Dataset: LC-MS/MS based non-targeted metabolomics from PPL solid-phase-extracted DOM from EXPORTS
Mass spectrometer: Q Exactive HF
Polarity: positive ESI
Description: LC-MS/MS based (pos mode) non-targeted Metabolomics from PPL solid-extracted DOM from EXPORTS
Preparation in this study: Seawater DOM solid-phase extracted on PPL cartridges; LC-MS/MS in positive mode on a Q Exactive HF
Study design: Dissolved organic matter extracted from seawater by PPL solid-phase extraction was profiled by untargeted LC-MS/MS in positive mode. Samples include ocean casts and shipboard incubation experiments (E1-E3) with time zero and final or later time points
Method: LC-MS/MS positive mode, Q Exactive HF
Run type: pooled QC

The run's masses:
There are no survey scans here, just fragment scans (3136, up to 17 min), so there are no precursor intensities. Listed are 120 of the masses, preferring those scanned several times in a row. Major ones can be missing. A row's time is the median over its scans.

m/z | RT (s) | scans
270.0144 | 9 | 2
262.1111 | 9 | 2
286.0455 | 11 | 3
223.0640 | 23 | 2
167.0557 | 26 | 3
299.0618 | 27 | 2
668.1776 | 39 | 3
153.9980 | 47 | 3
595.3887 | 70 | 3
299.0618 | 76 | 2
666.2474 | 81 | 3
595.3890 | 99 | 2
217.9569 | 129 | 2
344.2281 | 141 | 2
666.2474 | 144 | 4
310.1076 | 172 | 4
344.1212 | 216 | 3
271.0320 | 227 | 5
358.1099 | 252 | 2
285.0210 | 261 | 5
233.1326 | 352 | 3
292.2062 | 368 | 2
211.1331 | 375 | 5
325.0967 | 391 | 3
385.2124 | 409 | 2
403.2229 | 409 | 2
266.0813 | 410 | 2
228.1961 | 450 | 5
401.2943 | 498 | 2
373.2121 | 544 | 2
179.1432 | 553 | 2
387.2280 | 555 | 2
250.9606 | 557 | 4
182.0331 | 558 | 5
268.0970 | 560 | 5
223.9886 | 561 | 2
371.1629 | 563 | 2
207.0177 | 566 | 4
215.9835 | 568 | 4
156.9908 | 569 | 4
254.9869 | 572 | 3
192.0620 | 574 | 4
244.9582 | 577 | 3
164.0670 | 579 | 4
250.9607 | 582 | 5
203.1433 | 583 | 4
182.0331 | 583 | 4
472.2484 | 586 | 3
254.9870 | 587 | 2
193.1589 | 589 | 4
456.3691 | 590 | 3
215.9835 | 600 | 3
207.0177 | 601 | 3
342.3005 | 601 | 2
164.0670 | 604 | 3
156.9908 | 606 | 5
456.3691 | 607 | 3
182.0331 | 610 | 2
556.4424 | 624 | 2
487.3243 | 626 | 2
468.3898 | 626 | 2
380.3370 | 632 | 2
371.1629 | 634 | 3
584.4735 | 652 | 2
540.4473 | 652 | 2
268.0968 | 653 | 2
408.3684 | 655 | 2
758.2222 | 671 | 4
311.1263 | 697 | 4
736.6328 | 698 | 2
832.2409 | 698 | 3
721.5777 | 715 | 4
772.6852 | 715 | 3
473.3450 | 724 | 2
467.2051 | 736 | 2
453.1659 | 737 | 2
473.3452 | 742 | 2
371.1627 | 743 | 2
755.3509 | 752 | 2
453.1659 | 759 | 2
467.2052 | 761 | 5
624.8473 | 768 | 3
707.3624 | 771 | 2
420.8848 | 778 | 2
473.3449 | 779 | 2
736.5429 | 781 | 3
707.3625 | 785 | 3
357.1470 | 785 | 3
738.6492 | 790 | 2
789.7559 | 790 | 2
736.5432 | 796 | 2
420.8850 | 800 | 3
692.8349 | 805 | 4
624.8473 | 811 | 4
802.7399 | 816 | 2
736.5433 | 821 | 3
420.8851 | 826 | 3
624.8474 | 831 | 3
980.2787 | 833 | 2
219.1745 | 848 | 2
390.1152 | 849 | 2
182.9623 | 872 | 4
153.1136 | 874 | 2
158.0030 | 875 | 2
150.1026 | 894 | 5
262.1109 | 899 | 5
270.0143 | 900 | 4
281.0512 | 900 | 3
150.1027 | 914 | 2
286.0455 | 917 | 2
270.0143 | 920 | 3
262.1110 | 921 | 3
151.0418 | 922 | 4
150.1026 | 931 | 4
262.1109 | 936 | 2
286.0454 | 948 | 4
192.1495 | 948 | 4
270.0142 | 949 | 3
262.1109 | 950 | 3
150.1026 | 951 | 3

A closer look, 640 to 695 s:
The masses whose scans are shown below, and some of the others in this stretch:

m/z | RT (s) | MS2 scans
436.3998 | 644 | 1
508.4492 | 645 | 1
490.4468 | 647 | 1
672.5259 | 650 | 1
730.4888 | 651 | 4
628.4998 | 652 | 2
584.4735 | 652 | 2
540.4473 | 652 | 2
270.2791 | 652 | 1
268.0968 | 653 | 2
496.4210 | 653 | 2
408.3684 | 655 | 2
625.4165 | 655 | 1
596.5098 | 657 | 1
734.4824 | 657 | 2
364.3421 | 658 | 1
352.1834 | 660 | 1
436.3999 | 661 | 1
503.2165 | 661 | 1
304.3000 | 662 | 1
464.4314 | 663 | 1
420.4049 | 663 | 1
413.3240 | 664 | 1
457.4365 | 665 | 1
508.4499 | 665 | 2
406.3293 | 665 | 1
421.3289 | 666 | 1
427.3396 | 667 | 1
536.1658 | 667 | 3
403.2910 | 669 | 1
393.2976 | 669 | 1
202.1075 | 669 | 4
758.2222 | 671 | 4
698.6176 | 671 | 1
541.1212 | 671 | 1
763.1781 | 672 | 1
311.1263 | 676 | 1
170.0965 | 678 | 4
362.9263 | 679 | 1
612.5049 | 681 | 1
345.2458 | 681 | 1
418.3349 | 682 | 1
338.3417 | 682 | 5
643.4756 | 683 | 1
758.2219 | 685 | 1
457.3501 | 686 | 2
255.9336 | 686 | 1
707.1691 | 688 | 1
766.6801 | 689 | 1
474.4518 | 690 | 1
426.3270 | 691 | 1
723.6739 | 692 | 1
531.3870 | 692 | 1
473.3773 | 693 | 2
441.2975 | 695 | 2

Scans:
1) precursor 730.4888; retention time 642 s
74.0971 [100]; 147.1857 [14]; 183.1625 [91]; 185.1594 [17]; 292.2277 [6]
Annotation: Tentative formulas, best first: C42H68NO9+, score 0.71. The first would be C42H67NO9 as [M+H]+. Under C42H68NO9+: assigned ions: 292.2277 C18H30NO2+, 74.0971 C4H12N+. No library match.

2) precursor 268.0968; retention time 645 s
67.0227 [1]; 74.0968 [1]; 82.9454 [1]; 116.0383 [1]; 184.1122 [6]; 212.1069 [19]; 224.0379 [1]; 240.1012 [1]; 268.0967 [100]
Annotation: The ion is C16H14NO3+. (p = 1.00). Likely class: Coumarins and derivatives.
Peak formulas, by exact mass:
184.1122 C13H14N+
212.1069 C14H14NO+
268.0967 precursor

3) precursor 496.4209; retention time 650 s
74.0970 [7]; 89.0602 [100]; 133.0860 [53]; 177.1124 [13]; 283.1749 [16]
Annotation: Ion C26H58NO7+, likely [M+NH4]+ of C26H54O7; structure open. (p = 0.91) Likely class: Organooxygen compounds.

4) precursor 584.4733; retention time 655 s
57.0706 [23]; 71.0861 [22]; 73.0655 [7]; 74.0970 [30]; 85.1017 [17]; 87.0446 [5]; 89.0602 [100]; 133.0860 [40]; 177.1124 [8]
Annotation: The ion is C30H66NO9+. (p = 1.00). Likely class: Organooxygen compounds.
Peak formulas, by exact mass:
57.0706 C4H9+
71.0861 C5H11+
73.0655 C4H9O+
85.1017 C6H13+
87.0446 C4H7O2+
89.0602 C4H9O2+
133.0860 C6H13O3+
177.1124 C8H17O4+

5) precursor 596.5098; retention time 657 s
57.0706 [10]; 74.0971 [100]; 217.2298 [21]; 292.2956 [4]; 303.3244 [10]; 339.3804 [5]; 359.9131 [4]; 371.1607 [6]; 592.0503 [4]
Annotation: Low-mass fragments fit 74.0971 C4H12N+, 57.0706 C4H9+. Formula: undetermined. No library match.

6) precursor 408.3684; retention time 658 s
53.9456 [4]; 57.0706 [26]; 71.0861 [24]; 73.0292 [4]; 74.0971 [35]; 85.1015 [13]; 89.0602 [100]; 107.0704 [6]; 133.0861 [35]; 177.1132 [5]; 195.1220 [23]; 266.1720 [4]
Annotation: The ion is C22H50NO5+. (p = 0.97). Likely class: Organooxygen compounds.
Peak formulas, by exact mass:
57.0706 C4H9+
71.0861 C5H11+
73.0292 C3H5O2+
85.1015 C6H13+
107.0704 C4H11O3+

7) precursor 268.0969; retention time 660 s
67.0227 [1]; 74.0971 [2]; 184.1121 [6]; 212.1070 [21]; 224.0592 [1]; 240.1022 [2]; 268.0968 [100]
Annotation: The ion is C16H14NO3+. (p = 1.00). Likely class: Coumarins and derivatives.
Peak formulas, by exact mass:
184.1121 C13H14N+
212.1070 C14H14NO+
240.1022 C15H14NO2+
268.0968 precursor

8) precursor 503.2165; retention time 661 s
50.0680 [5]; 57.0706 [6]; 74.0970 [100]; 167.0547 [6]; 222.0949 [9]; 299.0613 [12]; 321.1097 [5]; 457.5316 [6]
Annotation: Low-mass fragments fit 74.0970 C4H12N+, 57.0706 C4H9+. Formula: undetermined. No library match.

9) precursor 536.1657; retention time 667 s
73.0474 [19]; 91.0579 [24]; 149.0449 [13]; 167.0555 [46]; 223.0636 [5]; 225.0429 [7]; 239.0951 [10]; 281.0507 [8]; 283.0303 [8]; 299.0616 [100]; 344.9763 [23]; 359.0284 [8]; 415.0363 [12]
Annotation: Likely siloxane background ion. (p = 0.95)

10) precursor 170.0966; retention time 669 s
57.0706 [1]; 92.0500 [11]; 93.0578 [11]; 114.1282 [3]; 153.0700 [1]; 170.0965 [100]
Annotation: The ion is C12H12N+. (p = 1.00). Likely class: Benzene and substituted derivatives.
Peak formulas, by exact mass:
92.0500 C6H6N+
93.0578 C6H7N+•
153.0700 C12H9+
170.0965 precursor

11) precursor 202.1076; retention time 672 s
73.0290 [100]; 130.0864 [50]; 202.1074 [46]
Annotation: The ion is C9H16NO4+. (p = 0.99). Likely class: Carboxylic acids and derivatives.
Peak formulas, by exact mass:
73.0290 C3H5O2+
130.0864 C6H12NO2+
202.1074 precursor

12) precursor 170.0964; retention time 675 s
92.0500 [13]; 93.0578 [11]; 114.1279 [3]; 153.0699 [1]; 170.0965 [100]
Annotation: The ion is C12H12N+. (p = 1.00). Likely class: Benzene and substituted derivatives.
Peak formulas, by exact mass:
92.0500 C6H6N+
93.0578 C6H7N+•
153.0699 C12H9+
170.0965 precursor

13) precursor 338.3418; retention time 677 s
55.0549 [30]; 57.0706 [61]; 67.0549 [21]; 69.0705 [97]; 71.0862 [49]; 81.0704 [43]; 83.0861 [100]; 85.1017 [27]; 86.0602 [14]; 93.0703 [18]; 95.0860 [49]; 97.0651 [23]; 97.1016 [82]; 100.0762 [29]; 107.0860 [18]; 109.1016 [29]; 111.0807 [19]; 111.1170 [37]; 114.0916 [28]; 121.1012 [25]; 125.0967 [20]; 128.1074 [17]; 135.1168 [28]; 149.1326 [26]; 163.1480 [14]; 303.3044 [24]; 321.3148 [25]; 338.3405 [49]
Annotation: [M+H]+ of FA 22:1 amide, C22H43NO; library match, given at the level the spectrum supports. (fatty acid amide).
Peak formulas, by exact mass:
55.0549 C4H7+
57.0706 C4H9+
67.0549 C5H7+
69.0705 C5H9+
71.0862 C5H11+
81.0704 C6H9+
83.0861 C6H11+
85.1017 C6H13+
86.0602 C4H8NO+
93.0703 C7H9+
95.0860 C7H11+
97.0651 C6H9O+
97.1016 C7H13+
100.0762 C5H10NO+
107.0860 C8H11+
109.1016 C8H13+
111.0807 C7H11O+
111.1170 C8H15+
114.0916 C6H12NO+
121.1012 C9H13+
125.0967 C8H13O+
128.1074 C7H14NO+
135.1168 C10H15+
149.1326 C11H17+
163.1480 C12H19+
303.3044 C22H39+
338.3405 precursor

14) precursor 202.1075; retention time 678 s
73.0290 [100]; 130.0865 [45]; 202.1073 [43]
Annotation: The ion is C9H16NO4+. (p = 0.99). Likely class: Carboxylic acids and derivatives.
Peak formulas, by exact mass:
73.0290 C3H5O2+
130.0865 C6H12NO2+
202.1073 precursor

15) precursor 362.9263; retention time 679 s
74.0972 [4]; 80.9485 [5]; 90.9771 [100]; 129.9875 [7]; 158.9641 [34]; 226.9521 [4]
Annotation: Likely salt cluster ion. (p = 0.94)

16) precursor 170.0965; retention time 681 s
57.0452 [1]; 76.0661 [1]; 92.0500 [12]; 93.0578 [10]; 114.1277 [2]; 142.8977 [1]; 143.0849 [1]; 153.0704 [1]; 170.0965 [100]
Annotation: The ion is C12H12N+. (p = 1.00). Likely class: Benzene and substituted derivatives.
Peak formulas, by exact mass:
92.0500 C6H6N+
93.0578 C6H7N+•
153.0704 C12H9+
170.0965 precursor

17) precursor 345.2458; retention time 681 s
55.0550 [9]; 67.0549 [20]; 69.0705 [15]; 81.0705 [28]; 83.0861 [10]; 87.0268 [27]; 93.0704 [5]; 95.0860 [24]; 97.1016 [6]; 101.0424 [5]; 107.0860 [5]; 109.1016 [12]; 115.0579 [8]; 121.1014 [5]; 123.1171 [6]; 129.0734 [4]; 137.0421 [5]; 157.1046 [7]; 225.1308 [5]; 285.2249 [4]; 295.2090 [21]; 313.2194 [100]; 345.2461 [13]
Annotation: The ion is best explained as C19H37O3S+.
Peak formulas, by exact mass:
55.0550 C4H7+
67.0549 C5H7+
69.0705 C5H9+
81.0705 C6H9+
83.0861 C6H11+
87.0268 C4H7S+
93.0704 C7H9+
95.0860 C7H11+
97.1016 C7H13+
101.0424 C5H9S+
107.0860 C8H11+
109.1016 C8H13+
115.0579 C6H11S+
121.1014 C9H13+
123.1171 C9H15+
129.0734 C7H13S+
137.0421 C8H9S+
157.1046 C9H17S+
285.2249 C17H33OS+
295.2090 C18H31OS+
313.2194 C18H33O2S+
345.2461 precursor

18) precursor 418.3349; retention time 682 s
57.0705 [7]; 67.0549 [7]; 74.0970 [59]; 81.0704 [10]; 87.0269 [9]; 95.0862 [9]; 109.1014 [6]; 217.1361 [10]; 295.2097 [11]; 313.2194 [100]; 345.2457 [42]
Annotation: Tentative formulas, best first: C23H48NO3S+, score 0.58. The first would be C23H47NO3S as [M+H]+. Under C23H48NO3S+: fragment formulas: 345.2457 C19H37O3S+, 109.1014 C8H13+, 95.0862 C7H11+, 87.0269 C4H7S+, 81.0704 C6H9+, 74.0970 C4H12N+, 67.0549 C5H7+, 57.0705 C4H9+. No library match.

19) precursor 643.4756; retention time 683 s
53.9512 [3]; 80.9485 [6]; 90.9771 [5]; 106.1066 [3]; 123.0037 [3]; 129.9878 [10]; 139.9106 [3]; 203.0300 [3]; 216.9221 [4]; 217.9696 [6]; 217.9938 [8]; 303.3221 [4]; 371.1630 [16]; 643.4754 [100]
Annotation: The ion is C34H68NaO9+. This ion alone may not settle the call.

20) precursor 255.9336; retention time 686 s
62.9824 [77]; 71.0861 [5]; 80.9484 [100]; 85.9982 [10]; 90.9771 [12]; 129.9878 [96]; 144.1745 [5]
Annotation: Likely inorganic or metal-containing ion. (p = 0.80)

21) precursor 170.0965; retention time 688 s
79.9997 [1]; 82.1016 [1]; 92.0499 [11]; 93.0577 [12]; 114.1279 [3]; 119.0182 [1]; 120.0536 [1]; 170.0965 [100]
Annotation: The ion is C12H12N+. (p = 1.00). Likely class: Benzene and substituted derivatives.
Peak formulas, by exact mass:
92.0499 C6H6N+
93.0577 C6H7N+•
170.0965 precursor

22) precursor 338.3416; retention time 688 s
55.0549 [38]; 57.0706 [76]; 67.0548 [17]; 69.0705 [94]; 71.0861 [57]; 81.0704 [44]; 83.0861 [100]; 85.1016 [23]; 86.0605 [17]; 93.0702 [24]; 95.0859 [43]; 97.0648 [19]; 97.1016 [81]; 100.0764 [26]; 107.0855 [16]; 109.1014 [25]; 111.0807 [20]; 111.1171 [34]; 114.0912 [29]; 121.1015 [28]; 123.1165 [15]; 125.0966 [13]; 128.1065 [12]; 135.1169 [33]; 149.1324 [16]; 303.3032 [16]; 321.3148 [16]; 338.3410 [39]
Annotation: Lipid FA 22:1 amide (C22H43NO, [M+H]+), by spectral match. Belongs to fatty acid amide.
Peak formulas, by exact mass:
55.0549 C4H7+
57.0706 C4H9+
67.0548 C5H7+
69.0705 C5H9+
71.0861 C5H11+
81.0704 C6H9+
83.0861 C6H11+
85.1016 C6H13+
86.0605 C4H8NO+
93.0702 C7H9+
95.0859 C7H11+
97.0648 C6H9O+
97.1016 C7H13+
100.0764 C5H10NO+
107.0855 C8H11+
109.1014 C8H13+
111.0807 C7H11O+
111.1171 C8H15+
114.0912 C6H12NO+
121.1015 C9H13+
123.1165 C9H15+
125.0966 C8H13O+
128.1065 C7H14NO+
135.1169 C10H15+
149.1324 C11H17+
338.3410 precursor

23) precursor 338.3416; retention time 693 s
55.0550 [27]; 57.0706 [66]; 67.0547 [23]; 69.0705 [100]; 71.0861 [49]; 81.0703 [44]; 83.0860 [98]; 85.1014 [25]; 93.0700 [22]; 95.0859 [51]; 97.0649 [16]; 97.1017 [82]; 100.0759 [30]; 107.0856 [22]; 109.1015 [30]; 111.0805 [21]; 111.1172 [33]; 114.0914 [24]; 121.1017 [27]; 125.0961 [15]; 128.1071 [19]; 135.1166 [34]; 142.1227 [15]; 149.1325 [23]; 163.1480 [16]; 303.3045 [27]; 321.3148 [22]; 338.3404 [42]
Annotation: [M+H]+ of FA 22:1 amide, C22H43NO; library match, given at the level the spectrum supports. Compound class: fatty acid amide.
Peak formulas, by exact mass:
55.0550 C4H7+
57.0706 C4H9+
67.0547 C5H7+
69.0705 C5H9+
71.0861 C5H11+
81.0703 C6H9+
83.0860 C6H11+
85.1014 C6H13+
93.0700 C7H9+
95.0859 C7H11+
97.0649 C6H9O+
97.1017 C7H13+
100.0759 C5H10NO+
107.0856 C8H11+
109.1015 C8H13+
111.0805 C7H11O+
111.1172 C8H15+
114.0914 C6H12NO+
121.1017 C9H13+
125.0961 C8H13O+
128.1071 C7H14NO+
135.1166 C10H15+
142.1227 C8H16NO+
149.1325 C11H17+
163.1480 C12H19+
303.3045 C22H39+
338.3404 precursor

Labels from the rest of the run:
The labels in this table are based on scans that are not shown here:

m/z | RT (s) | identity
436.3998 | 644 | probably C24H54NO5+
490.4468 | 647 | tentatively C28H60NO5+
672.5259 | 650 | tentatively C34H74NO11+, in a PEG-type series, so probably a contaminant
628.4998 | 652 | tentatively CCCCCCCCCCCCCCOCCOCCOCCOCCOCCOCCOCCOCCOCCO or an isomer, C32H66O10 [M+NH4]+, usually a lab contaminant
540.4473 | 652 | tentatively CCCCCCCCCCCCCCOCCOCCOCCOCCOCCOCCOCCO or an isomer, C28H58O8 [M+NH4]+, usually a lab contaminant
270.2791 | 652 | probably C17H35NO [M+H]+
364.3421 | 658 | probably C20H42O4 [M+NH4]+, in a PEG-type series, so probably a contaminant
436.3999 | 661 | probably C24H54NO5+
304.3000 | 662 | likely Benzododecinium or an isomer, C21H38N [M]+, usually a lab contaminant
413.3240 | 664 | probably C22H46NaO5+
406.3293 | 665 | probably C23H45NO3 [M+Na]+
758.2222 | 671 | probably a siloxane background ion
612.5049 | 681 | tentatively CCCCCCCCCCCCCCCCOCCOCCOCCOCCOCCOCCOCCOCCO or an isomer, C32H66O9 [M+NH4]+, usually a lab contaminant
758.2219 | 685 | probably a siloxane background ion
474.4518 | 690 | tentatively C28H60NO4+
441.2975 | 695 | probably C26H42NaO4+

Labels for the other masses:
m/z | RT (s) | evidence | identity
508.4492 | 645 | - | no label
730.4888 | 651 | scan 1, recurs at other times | no label (perhaps background, or a peak's tail)
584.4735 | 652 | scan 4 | C30H66NO9+, in a PEG-type series, so probably a contaminant
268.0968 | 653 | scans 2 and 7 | C16H14NO3+
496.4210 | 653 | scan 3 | probably C26H54O7 [M+NH4]+, in a PEG-type series, so probably a contaminant
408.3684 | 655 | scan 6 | C22H50NO5+, in a PEG-type series, so probably a contaminant
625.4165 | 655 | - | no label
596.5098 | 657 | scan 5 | no label
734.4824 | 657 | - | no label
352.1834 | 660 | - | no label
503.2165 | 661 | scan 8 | no label
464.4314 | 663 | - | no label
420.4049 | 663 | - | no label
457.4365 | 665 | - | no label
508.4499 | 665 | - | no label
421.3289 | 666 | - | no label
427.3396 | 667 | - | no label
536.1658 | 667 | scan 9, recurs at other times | probably a siloxane background ion (perhaps background, or a peak's tail)
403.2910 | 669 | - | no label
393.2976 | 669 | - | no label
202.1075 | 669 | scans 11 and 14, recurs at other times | C9H16NO4+ (perhaps background, or a peak's tail)
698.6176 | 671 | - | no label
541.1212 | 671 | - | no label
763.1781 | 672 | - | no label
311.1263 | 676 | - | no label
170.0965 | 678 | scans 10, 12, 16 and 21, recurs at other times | C12H12N+ (perhaps background, or a peak's tail)
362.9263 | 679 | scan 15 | probably a salt cluster ion
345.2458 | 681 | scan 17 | C19H37O3S+
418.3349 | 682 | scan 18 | no label
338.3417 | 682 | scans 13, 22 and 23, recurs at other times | putatively FA 22:1 amide, C22H43NO [M+H]+, usually a lab contaminant (perhaps background, or a peak's tail)
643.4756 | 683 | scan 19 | probably C34H68NaO9+
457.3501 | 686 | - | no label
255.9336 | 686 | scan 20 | probably an inorganic or metal-containing ion
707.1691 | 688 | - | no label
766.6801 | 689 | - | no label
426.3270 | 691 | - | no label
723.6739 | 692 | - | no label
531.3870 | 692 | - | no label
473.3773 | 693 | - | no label